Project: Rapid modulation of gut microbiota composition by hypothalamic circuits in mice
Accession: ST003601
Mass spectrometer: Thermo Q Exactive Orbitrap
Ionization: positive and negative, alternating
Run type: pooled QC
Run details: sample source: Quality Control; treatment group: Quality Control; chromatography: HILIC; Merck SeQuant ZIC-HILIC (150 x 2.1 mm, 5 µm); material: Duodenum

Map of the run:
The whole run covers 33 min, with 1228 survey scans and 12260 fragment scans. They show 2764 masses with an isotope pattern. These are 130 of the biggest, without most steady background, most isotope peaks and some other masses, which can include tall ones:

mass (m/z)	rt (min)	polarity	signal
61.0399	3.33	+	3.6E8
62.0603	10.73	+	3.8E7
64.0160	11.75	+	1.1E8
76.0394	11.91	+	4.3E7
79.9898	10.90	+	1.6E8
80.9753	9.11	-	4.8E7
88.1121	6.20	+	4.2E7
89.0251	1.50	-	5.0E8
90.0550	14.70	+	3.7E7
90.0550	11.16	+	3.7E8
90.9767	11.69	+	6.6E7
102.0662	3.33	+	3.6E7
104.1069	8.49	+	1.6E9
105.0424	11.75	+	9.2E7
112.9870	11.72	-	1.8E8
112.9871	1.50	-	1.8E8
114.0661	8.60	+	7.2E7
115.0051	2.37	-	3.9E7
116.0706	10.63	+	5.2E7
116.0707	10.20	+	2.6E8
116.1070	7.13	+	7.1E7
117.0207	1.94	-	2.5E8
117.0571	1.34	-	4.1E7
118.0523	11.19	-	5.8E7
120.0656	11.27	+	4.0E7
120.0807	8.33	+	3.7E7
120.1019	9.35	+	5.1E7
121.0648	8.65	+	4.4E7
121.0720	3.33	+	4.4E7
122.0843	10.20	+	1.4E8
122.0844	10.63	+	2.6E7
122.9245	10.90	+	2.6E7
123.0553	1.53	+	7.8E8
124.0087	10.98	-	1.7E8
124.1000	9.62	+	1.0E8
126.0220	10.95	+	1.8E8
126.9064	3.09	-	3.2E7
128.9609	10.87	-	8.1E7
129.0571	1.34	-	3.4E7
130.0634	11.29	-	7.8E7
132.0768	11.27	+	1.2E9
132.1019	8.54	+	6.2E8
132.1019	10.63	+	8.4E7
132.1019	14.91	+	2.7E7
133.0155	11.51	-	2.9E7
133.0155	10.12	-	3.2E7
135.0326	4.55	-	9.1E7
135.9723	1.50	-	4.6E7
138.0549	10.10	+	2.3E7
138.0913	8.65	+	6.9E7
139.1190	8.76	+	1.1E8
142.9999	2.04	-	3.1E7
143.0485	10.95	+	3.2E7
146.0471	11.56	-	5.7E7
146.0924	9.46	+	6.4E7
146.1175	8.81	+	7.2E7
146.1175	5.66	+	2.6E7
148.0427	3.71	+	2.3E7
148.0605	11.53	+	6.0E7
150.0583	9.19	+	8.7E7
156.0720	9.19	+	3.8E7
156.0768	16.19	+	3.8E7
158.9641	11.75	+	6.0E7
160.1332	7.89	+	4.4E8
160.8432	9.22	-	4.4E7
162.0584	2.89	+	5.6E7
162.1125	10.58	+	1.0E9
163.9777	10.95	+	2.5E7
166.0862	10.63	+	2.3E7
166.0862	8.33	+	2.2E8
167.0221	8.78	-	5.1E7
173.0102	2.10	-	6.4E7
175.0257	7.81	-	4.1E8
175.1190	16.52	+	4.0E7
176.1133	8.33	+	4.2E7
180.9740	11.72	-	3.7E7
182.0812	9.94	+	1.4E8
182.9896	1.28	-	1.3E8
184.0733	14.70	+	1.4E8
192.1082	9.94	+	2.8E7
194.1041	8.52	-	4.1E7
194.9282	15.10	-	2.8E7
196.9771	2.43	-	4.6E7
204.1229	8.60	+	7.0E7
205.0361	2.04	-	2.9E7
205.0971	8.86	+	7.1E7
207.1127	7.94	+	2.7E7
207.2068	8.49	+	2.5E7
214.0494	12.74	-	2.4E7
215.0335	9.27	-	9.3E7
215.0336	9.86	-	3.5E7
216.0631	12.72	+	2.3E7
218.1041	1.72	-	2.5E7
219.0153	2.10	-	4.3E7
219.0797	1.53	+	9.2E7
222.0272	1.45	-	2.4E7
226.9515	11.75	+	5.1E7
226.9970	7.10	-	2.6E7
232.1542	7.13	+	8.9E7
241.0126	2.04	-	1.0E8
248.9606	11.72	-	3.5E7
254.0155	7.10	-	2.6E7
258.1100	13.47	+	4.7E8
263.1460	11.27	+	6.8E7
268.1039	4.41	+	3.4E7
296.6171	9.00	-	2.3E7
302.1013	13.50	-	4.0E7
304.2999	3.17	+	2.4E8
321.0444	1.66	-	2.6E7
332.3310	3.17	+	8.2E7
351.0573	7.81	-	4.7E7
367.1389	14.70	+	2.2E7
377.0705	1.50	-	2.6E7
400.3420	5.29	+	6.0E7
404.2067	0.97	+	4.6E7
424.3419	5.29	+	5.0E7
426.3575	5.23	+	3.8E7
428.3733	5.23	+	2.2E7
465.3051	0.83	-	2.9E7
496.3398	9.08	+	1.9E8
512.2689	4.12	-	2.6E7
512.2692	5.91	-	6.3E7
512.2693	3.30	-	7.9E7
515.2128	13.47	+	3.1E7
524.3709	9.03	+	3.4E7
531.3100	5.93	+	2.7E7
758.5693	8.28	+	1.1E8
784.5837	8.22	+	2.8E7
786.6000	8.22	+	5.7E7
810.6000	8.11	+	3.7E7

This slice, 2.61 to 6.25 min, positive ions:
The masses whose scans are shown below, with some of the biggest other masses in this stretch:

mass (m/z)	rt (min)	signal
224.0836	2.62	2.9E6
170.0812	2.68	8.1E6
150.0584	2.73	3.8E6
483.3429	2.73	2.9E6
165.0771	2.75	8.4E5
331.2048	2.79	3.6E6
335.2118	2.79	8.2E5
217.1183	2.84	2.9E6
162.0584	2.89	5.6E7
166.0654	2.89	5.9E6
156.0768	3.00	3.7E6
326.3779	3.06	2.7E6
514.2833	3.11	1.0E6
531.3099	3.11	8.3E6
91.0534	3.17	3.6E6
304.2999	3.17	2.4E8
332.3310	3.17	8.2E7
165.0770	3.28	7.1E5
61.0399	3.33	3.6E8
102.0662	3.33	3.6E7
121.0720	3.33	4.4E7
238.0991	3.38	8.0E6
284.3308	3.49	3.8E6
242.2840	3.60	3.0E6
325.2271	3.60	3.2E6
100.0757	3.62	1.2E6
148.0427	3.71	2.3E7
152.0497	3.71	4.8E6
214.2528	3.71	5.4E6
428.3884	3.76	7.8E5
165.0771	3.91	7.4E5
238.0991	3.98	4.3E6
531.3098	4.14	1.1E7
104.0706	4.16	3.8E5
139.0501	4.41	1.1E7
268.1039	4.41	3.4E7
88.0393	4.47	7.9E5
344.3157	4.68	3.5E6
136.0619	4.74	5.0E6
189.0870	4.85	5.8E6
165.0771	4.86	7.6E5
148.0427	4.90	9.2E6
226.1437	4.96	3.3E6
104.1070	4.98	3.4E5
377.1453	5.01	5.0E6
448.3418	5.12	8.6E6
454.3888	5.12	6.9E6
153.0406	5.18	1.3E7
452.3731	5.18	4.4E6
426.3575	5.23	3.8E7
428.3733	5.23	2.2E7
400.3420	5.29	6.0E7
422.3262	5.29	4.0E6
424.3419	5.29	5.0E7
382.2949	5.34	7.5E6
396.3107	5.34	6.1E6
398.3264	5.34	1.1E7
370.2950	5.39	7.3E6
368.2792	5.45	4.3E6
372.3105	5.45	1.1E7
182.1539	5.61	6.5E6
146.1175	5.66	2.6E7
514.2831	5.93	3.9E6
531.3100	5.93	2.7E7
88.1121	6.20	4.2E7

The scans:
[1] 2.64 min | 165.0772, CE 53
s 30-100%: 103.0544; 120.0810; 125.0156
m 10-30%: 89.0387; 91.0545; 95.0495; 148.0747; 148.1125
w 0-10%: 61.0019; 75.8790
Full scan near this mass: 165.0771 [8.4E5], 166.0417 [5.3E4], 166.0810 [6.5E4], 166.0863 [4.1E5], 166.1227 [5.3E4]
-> The ion is C7H9N4O+. A better scan would help confirm this. Some main peaks are unassigned, so the spectrum may be mixed.

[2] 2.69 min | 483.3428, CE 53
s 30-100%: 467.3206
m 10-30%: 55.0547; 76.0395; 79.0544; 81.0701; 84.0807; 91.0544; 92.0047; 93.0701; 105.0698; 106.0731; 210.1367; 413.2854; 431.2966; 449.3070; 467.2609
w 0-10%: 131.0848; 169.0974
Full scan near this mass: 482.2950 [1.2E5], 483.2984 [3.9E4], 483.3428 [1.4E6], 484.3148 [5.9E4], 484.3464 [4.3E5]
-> Tentative composition C26H47N2O6+.

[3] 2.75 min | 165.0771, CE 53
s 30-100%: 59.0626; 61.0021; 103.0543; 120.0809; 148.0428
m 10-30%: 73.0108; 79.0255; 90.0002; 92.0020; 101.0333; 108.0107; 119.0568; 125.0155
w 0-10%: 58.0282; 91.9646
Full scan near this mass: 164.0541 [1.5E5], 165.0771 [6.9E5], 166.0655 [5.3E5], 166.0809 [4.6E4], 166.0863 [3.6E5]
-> Tentative composition C7H9N4O+. A better scan would help confirm this. Some main peaks are unassigned, so the spectrum may be mixed.

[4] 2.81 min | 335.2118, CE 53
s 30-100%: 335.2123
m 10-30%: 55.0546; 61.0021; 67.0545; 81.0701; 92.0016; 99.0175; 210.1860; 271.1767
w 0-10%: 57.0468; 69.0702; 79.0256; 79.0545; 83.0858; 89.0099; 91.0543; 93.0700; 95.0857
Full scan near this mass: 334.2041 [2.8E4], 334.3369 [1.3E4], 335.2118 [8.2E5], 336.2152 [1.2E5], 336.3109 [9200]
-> Fragments with one fitting formula: 95.0857 C7H11+, 93.0700 C7H9+, 91.0543 C7H7+, 83.0858 C6H11+, 81.0701 C6H9+, 79.0545 C6H7+, 69.0702 C5H9+, 67.0545 C5H7+, 55.0546 C4H7+. Commonly read as 91.0543 (benzyl or tropylium), though other structures fit. No confident formula. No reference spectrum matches.

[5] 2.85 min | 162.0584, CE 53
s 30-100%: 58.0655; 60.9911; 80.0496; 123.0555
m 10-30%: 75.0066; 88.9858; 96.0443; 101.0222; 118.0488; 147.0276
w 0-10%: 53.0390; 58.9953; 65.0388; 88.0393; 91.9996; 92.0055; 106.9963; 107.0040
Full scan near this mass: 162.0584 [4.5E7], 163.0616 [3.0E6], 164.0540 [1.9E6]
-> Tentative composition C6H12NO2S+. Some main peaks are unassigned, so the spectrum may be mixed.

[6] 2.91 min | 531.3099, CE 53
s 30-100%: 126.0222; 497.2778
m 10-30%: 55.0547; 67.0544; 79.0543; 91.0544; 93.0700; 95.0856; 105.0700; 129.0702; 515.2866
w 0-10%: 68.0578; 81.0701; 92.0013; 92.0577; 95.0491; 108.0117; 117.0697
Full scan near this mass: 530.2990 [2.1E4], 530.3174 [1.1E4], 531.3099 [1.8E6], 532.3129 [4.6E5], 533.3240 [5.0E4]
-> Tentative composition C26H47N2O7S+. Another ion of the same compound would help confirm this. Confidence 0.75.
Peak assignments: 55.0547 C4H7+ | 67.0544 C5H7+ | 79.0543 C6H7+ | 81.0701 C6H9+ | 91.0544 C7H7+ | 93.0700 C7H9+ | 95.0491 C6H7O+ | 95.0856 C7H11+ | 105.0700 C8H9+ | 108.0117 C2H6NO2S+ | 117.0697 C9H9+ | 126.0222 C2H8NO3S+ | 129.0702 C10H9+

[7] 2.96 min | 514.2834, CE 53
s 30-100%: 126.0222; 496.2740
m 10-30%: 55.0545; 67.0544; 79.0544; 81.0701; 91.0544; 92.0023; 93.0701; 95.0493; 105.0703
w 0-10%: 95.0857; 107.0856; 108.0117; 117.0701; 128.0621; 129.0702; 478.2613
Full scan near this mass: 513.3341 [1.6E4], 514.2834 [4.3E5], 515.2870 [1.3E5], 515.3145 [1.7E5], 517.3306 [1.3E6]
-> Tentative composition C26H44NO7S+. Confidence 0.76.
Peak assignments: 55.0545 C4H7+ | 67.0544 C5H7+ | 79.0544 C6H7+ | 81.0701 C6H9+ | 91.0544 C7H7+ | 93.0701 C7H9+ | 95.0493 C6H7O+ | 95.0857 C7H11+ | 105.0703 C8H9+ | 107.0856 C8H11+ | 108.0117 C2H6NO2S+ | 117.0701 C9H9+ | 126.0222 C2H8NO3S+ | 129.0702 C10H9+ | 496.2740 C26H42NO6S+ (loss of H2O)

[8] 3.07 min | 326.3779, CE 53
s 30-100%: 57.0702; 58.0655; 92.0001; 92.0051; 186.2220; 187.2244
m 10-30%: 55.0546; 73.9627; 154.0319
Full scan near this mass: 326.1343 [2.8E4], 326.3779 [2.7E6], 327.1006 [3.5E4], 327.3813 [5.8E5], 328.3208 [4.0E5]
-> [M]+ of C22H48N; probably Didecyl-dimethylammonium, CCCCCCCCCC[N+](C)(C)CCCCCCCCCC or a near isomer. Confidence 0.71.
Peak assignments: 55.0546 C4H7+ | 57.0702 C4H9+ | 58.0655 C3H8N+ | 186.2220 C12H28N+

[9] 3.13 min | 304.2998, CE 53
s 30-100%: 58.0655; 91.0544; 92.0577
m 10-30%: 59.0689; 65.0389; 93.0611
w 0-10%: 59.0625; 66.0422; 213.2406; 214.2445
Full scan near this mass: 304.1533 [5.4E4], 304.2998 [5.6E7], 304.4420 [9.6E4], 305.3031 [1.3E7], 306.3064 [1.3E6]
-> The ion is C21H38N+. Confidence 0.99. Likely class: Benzene and substituted derivatives.
Peak assignments: 58.0655 C3H8N+ | 65.0389 C5H5+ | 91.0544 C7H7+

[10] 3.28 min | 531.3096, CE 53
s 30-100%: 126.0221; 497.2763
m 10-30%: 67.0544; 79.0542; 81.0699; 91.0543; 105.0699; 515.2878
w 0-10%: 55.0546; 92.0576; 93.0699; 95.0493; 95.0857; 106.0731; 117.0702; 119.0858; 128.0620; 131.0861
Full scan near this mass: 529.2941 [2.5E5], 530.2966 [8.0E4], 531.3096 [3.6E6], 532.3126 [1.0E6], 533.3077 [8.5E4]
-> Fragments with one fitting formula: 131.0861 C10H11+, 119.0858 C9H11+, 105.0699 C8H9+, 95.0857 C7H11+, 93.0699 C7H9+, 91.0543 C7H7+, 81.0699 C6H9+, 79.0542 C6H7+, 67.0544 C5H7+, 55.0546 C4H7+. Commonly read as 91.0543 (benzyl or tropylium), though other structures fit. No confident formula. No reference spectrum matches.

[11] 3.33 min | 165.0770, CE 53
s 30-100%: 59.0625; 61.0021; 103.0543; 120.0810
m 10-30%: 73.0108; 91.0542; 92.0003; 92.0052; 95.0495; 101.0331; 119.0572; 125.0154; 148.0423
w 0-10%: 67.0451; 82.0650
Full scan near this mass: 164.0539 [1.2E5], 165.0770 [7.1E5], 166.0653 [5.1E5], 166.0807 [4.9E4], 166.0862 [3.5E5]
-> The ion is C7H9N4O+. A better scan would help confirm this. Some main peaks are unassigned, so the spectrum may be mixed.

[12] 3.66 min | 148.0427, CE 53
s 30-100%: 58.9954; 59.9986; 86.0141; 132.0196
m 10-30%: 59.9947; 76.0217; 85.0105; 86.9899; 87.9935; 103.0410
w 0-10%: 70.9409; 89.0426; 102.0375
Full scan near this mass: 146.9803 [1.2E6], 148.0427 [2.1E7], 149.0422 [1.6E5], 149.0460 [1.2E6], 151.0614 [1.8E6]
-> Ion C5H10NO2S+, likely [M+H]+ of C5H9NO2S; structure open. Confidence 0.72.
Structure candidates for C5H9NO2S [M+H]+, most likely first: 0.13 S-Vinylcysteine, C=CSCC(N)C(=O)O | 0.06 2-methyl-1,3-thiazolidine-4-carboxylic acid, CC1NC(C(=O)O)CS1 | 0.81 other
Peak assignments: 58.9954 C2H3S+ (loss of C3H7NO2) | 76.0217 C2H6NS+ (loss of C3H4O2) | 85.0105 C4H5S+ (loss of CH5NO2) | 86.9899 C3H3OS+ (loss of C2H7NO) | 89.0426 C4H9S+ (loss of CHNO2) | 102.0375 C4H8NS+ (loss of CH2O2)

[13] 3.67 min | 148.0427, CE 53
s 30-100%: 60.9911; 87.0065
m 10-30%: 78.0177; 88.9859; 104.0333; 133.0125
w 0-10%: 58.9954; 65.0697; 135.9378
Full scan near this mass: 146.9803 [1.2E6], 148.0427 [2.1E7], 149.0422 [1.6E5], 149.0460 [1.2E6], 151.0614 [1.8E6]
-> The ion is C5H10NO2S+. A better scan would help confirm this. Some main peaks are unassigned, so the spectrum may be mixed.

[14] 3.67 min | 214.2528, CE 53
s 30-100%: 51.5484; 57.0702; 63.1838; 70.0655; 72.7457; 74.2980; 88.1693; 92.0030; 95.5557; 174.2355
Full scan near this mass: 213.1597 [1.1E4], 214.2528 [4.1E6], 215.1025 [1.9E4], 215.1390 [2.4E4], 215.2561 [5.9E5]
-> The ion is C14H32N+. Some main peaks are unassigned, so the spectrum may be mixed.

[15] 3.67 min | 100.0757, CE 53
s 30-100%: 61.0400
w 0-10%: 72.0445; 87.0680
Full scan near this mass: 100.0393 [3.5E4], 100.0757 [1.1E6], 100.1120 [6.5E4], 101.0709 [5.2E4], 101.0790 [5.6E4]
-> Tentative composition C5H10NO+. Some main peaks are unassigned, so the spectrum may be mixed.

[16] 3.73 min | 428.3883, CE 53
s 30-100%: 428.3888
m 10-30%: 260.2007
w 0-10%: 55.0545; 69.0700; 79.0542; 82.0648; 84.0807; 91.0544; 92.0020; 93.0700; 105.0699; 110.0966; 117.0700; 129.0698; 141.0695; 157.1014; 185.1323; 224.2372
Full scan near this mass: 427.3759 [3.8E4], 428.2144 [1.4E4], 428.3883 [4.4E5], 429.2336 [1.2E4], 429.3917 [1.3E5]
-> Fragments with one fitting formula: 157.1014 C12H13+, 129.0698 C10H9+, 117.0700 C9H9+, 110.0966 C7H12N+, 105.0699 C8H9+, 93.0700 C7H9+, 91.0544 C7H7+, 84.0807 C5H10N+, 82.0648 C5H8N+, 79.0542 C6H7+, 69.0700 C5H9+, 55.0545 C4H7+. Commonly read as 91.0544 (benzyl or tropylium), 84.0807 (lysine or pipecolate immonium), though other structures fit. No confident formula. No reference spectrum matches.

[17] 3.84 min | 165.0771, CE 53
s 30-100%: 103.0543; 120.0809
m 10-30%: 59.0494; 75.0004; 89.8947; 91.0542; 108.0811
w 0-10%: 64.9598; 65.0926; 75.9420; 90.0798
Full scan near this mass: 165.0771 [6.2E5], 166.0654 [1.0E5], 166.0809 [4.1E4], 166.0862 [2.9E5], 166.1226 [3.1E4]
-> The ion is C7H9N4O+. A better scan would help confirm this. Some main peaks are unassigned, so the spectrum may be mixed.

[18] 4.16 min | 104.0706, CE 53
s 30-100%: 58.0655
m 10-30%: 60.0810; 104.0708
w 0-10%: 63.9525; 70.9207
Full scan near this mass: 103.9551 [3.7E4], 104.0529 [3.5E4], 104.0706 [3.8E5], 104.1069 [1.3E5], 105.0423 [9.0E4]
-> Ion C4H10NO2+, likely [M+H]+ of C4H9NO2; structure open. Confidence 0.71.
Structure candidates for C4H9NO2 [M+H]+, most likely first: 0.27 Dimethylglycine, CN(C)CC(=O)O | 0.04 N-Ethylglycine, CCNCC(=O)O | 0.04 3-amino-1-hydroxybutan-2-one, CC(N)C(=O)CO | 0.65 other
Peak assignments: 58.0655 C3H8N+ (loss of CH2O2) | 60.0810 C3H10N+ (loss of CO2) | 104.0708 precursor

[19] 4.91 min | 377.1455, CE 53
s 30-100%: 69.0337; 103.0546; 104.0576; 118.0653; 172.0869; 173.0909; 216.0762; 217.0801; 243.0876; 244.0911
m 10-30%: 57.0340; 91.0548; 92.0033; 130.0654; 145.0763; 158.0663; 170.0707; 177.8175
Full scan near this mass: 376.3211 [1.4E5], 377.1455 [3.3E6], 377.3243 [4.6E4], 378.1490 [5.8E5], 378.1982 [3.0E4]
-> The ion is C17H21N4O6+. Confidence 0.99. Likely class: Pteridines and derivatives.
Peak assignments: 57.0340 C3H5O+ | 69.0337 C4H5O+ | 91.0548 C7H7+ | 103.0546 C8H7+ | 118.0653 C8H8N+ | 130.0654 C9H8N+ | 145.0763 C9H9N2+ | 170.0707 C10H8N3+ | 172.0869 C10H10N3+ | 216.0762 C11H10N3O2+

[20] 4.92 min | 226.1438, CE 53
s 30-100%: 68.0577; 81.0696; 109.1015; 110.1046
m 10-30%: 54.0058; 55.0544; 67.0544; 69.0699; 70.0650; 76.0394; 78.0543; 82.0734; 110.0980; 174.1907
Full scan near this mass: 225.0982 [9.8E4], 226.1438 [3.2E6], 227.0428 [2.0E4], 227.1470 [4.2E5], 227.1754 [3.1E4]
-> Tentative composition C12H20NO3+. Confidence 0.66.
Peak assignments: 55.0544 C4H7+ | 67.0544 C5H7+ | 69.0699 C5H9+ | 70.0650 C4H8N+ | 76.0394 C2H6NO2+ | 78.0543 C2H8NO2+ | 81.0696 C6H9+ | 109.1015 C8H13+

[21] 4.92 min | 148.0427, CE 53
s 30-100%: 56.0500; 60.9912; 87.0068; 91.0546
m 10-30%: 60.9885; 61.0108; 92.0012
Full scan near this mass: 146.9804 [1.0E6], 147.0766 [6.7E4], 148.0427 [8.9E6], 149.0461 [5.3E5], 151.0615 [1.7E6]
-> The ion is C5H10NO2S+. A better scan would help confirm this. Some main peaks are unassigned, so the spectrum may be mixed.

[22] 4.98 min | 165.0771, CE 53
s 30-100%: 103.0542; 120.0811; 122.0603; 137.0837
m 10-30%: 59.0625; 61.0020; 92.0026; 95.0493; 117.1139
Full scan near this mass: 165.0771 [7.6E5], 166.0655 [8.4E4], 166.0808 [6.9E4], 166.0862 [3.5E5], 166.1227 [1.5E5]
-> The ion is C7H9N4O+. A better scan would help confirm this. Some main peaks are unassigned, so the spectrum may be mixed.

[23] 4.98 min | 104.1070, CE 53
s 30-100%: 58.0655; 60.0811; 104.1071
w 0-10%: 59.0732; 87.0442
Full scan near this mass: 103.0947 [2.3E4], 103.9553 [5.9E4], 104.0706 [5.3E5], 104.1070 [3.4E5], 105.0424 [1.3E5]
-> [M]+ of C5H14NO; a weak lead is Choline, C[N+](C)(C)CCO or something close to it. Confidence 0.62. The spectrum may be mixed.
Structure candidates for C5H14NO [M]+, most likely first: 0.46 Choline, C[N+](C)(C)CCO | 0.54 other
Peak assignments: 58.0655 C3H8N+ (loss of C2H6O) | 60.0811 C3H10N+ (loss of C2H4O) | 104.1071 precursor

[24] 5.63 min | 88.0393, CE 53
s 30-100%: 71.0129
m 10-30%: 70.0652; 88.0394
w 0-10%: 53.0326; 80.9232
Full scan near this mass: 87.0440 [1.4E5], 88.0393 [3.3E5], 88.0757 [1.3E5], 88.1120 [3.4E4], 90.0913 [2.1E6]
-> The ion is C3H6NO2+. Confidence 1.00.
Peak assignments: 71.0129 C3H3O2+ (loss of NH3) | 88.0394 precursor

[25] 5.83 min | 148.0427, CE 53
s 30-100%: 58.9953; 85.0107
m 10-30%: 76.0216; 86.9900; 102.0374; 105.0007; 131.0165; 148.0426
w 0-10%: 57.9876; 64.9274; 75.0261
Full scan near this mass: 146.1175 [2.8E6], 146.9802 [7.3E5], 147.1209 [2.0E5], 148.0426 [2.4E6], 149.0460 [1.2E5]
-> The ion is C5H10NO2S+. Confidence 1.00.
Peak assignments: 58.9953 C2H3S+ (loss of C3H7NO2) | 75.0261 C3H7S+ (loss of C2H3NO2) | 76.0216 C2H6NS+ (loss of C3H4O2) | 85.0107 C4H5S+ (loss of CH5NO2) | 86.9900 C3H3OS+ (loss of C2H7NO) | 102.0374 C4H8NS+ (loss of CH2O2) | 105.0007 C3H5O2S+ (loss of C2H5N) | 131.0165 C5H7O2S+ (loss of NH3) | 148.0426 precursor

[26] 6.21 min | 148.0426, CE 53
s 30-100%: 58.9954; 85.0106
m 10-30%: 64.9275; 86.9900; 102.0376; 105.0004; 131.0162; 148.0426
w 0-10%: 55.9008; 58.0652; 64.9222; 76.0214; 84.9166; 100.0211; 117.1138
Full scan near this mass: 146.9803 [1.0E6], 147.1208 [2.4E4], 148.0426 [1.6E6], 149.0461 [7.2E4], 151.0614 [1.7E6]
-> The ion is C5H10NO2S+. Confidence 1.00.
Peak assignments: 58.9954 C2H3S+ (loss of C3H7NO2) | 76.0214 C2H6NS+ (loss of C3H4O2) | 85.0106 C4H5S+ (loss of CH5NO2) | 86.9900 C3H3OS+ (loss of C2H7NO) | 100.0211 C4H6NS+ (loss of CH4O2) | 102.0376 C4H8NS+ (loss of CH2O2) | 105.0004 C3H5O2S+ (loss of C2H5N) | 131.0162 C5H7O2S+ (loss of NH3) | 148.0426 precursor

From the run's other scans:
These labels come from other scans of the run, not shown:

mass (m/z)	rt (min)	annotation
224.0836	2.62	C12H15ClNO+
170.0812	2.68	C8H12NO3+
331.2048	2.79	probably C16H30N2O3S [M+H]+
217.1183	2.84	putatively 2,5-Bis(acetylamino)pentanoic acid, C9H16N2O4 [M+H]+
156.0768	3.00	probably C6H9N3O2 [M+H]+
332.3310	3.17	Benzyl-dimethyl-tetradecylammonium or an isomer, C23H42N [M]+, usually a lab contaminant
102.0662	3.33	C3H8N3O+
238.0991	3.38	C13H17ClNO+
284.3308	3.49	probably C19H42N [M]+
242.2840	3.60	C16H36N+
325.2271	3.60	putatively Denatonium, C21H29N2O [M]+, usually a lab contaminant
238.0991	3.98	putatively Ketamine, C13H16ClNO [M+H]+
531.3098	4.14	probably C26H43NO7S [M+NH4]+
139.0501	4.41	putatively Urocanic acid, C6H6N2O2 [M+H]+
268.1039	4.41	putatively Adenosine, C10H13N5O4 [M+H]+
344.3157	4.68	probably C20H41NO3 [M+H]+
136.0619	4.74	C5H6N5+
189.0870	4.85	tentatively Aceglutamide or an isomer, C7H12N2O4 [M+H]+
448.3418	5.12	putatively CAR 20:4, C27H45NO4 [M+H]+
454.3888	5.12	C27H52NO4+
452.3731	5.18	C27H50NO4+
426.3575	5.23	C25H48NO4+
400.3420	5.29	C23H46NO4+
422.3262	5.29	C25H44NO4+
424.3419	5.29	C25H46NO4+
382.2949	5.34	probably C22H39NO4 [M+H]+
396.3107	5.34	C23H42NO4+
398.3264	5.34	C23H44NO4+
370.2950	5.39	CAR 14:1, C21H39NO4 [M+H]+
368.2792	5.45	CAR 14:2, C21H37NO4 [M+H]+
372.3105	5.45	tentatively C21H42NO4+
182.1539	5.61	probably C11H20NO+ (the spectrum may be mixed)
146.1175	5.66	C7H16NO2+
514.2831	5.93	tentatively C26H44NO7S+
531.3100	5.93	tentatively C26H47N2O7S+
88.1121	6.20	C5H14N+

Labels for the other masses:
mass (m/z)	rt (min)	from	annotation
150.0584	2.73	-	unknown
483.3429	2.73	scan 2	tentatively C26H47N2O6+
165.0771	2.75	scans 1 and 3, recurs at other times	probably C7H9N4O+ (the spectrum may be mixed) (perhaps background, or a peak's tail)
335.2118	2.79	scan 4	unknown
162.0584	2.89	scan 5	tentatively C6H12NO2S+ (the spectrum may be mixed)
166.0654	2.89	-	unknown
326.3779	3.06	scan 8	likely Didecyl-dimethylammonium or an isomer, C22H48N [M]+, usually a lab contaminant
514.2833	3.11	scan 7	tentatively C26H44NO7S+
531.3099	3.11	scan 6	tentatively C26H47N2O7S+
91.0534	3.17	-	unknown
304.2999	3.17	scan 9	C21H38N+
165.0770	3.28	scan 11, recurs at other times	probably C7H9N4O+ (the spectrum may be mixed) (perhaps background, or a peak's tail)
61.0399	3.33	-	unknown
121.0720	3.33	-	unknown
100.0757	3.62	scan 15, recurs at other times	tentatively C5H10NO+ (the spectrum may be mixed) (perhaps background, or a peak's tail)
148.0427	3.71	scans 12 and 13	probably C5H9NO2S [M+H]+
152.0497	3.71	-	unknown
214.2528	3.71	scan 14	probably C14H32N+ (the spectrum may be mixed)
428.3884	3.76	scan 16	unknown
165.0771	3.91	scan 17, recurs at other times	probably C7H9N4O+ (the spectrum may be mixed) (perhaps background, or a peak's tail)
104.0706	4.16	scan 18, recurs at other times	probably C4H9NO2 [M+H]+ (perhaps background, or a peak's tail)
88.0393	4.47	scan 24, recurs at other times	C3H6NO2+ (perhaps background, or a peak's tail)
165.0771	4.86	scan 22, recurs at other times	probably C7H9N4O+ (the spectrum may be mixed) (perhaps background, or a peak's tail)
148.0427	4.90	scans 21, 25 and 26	probably C5H10NO2S+ (the spectrum may be mixed)
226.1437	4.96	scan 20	tentatively C12H20NO3+
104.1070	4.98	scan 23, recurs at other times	tentatively Choline or an isomer, C5H14NO [M]+ (the spectrum may be mixed) (perhaps background, or a peak's tail)
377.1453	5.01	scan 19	C17H21N4O6+
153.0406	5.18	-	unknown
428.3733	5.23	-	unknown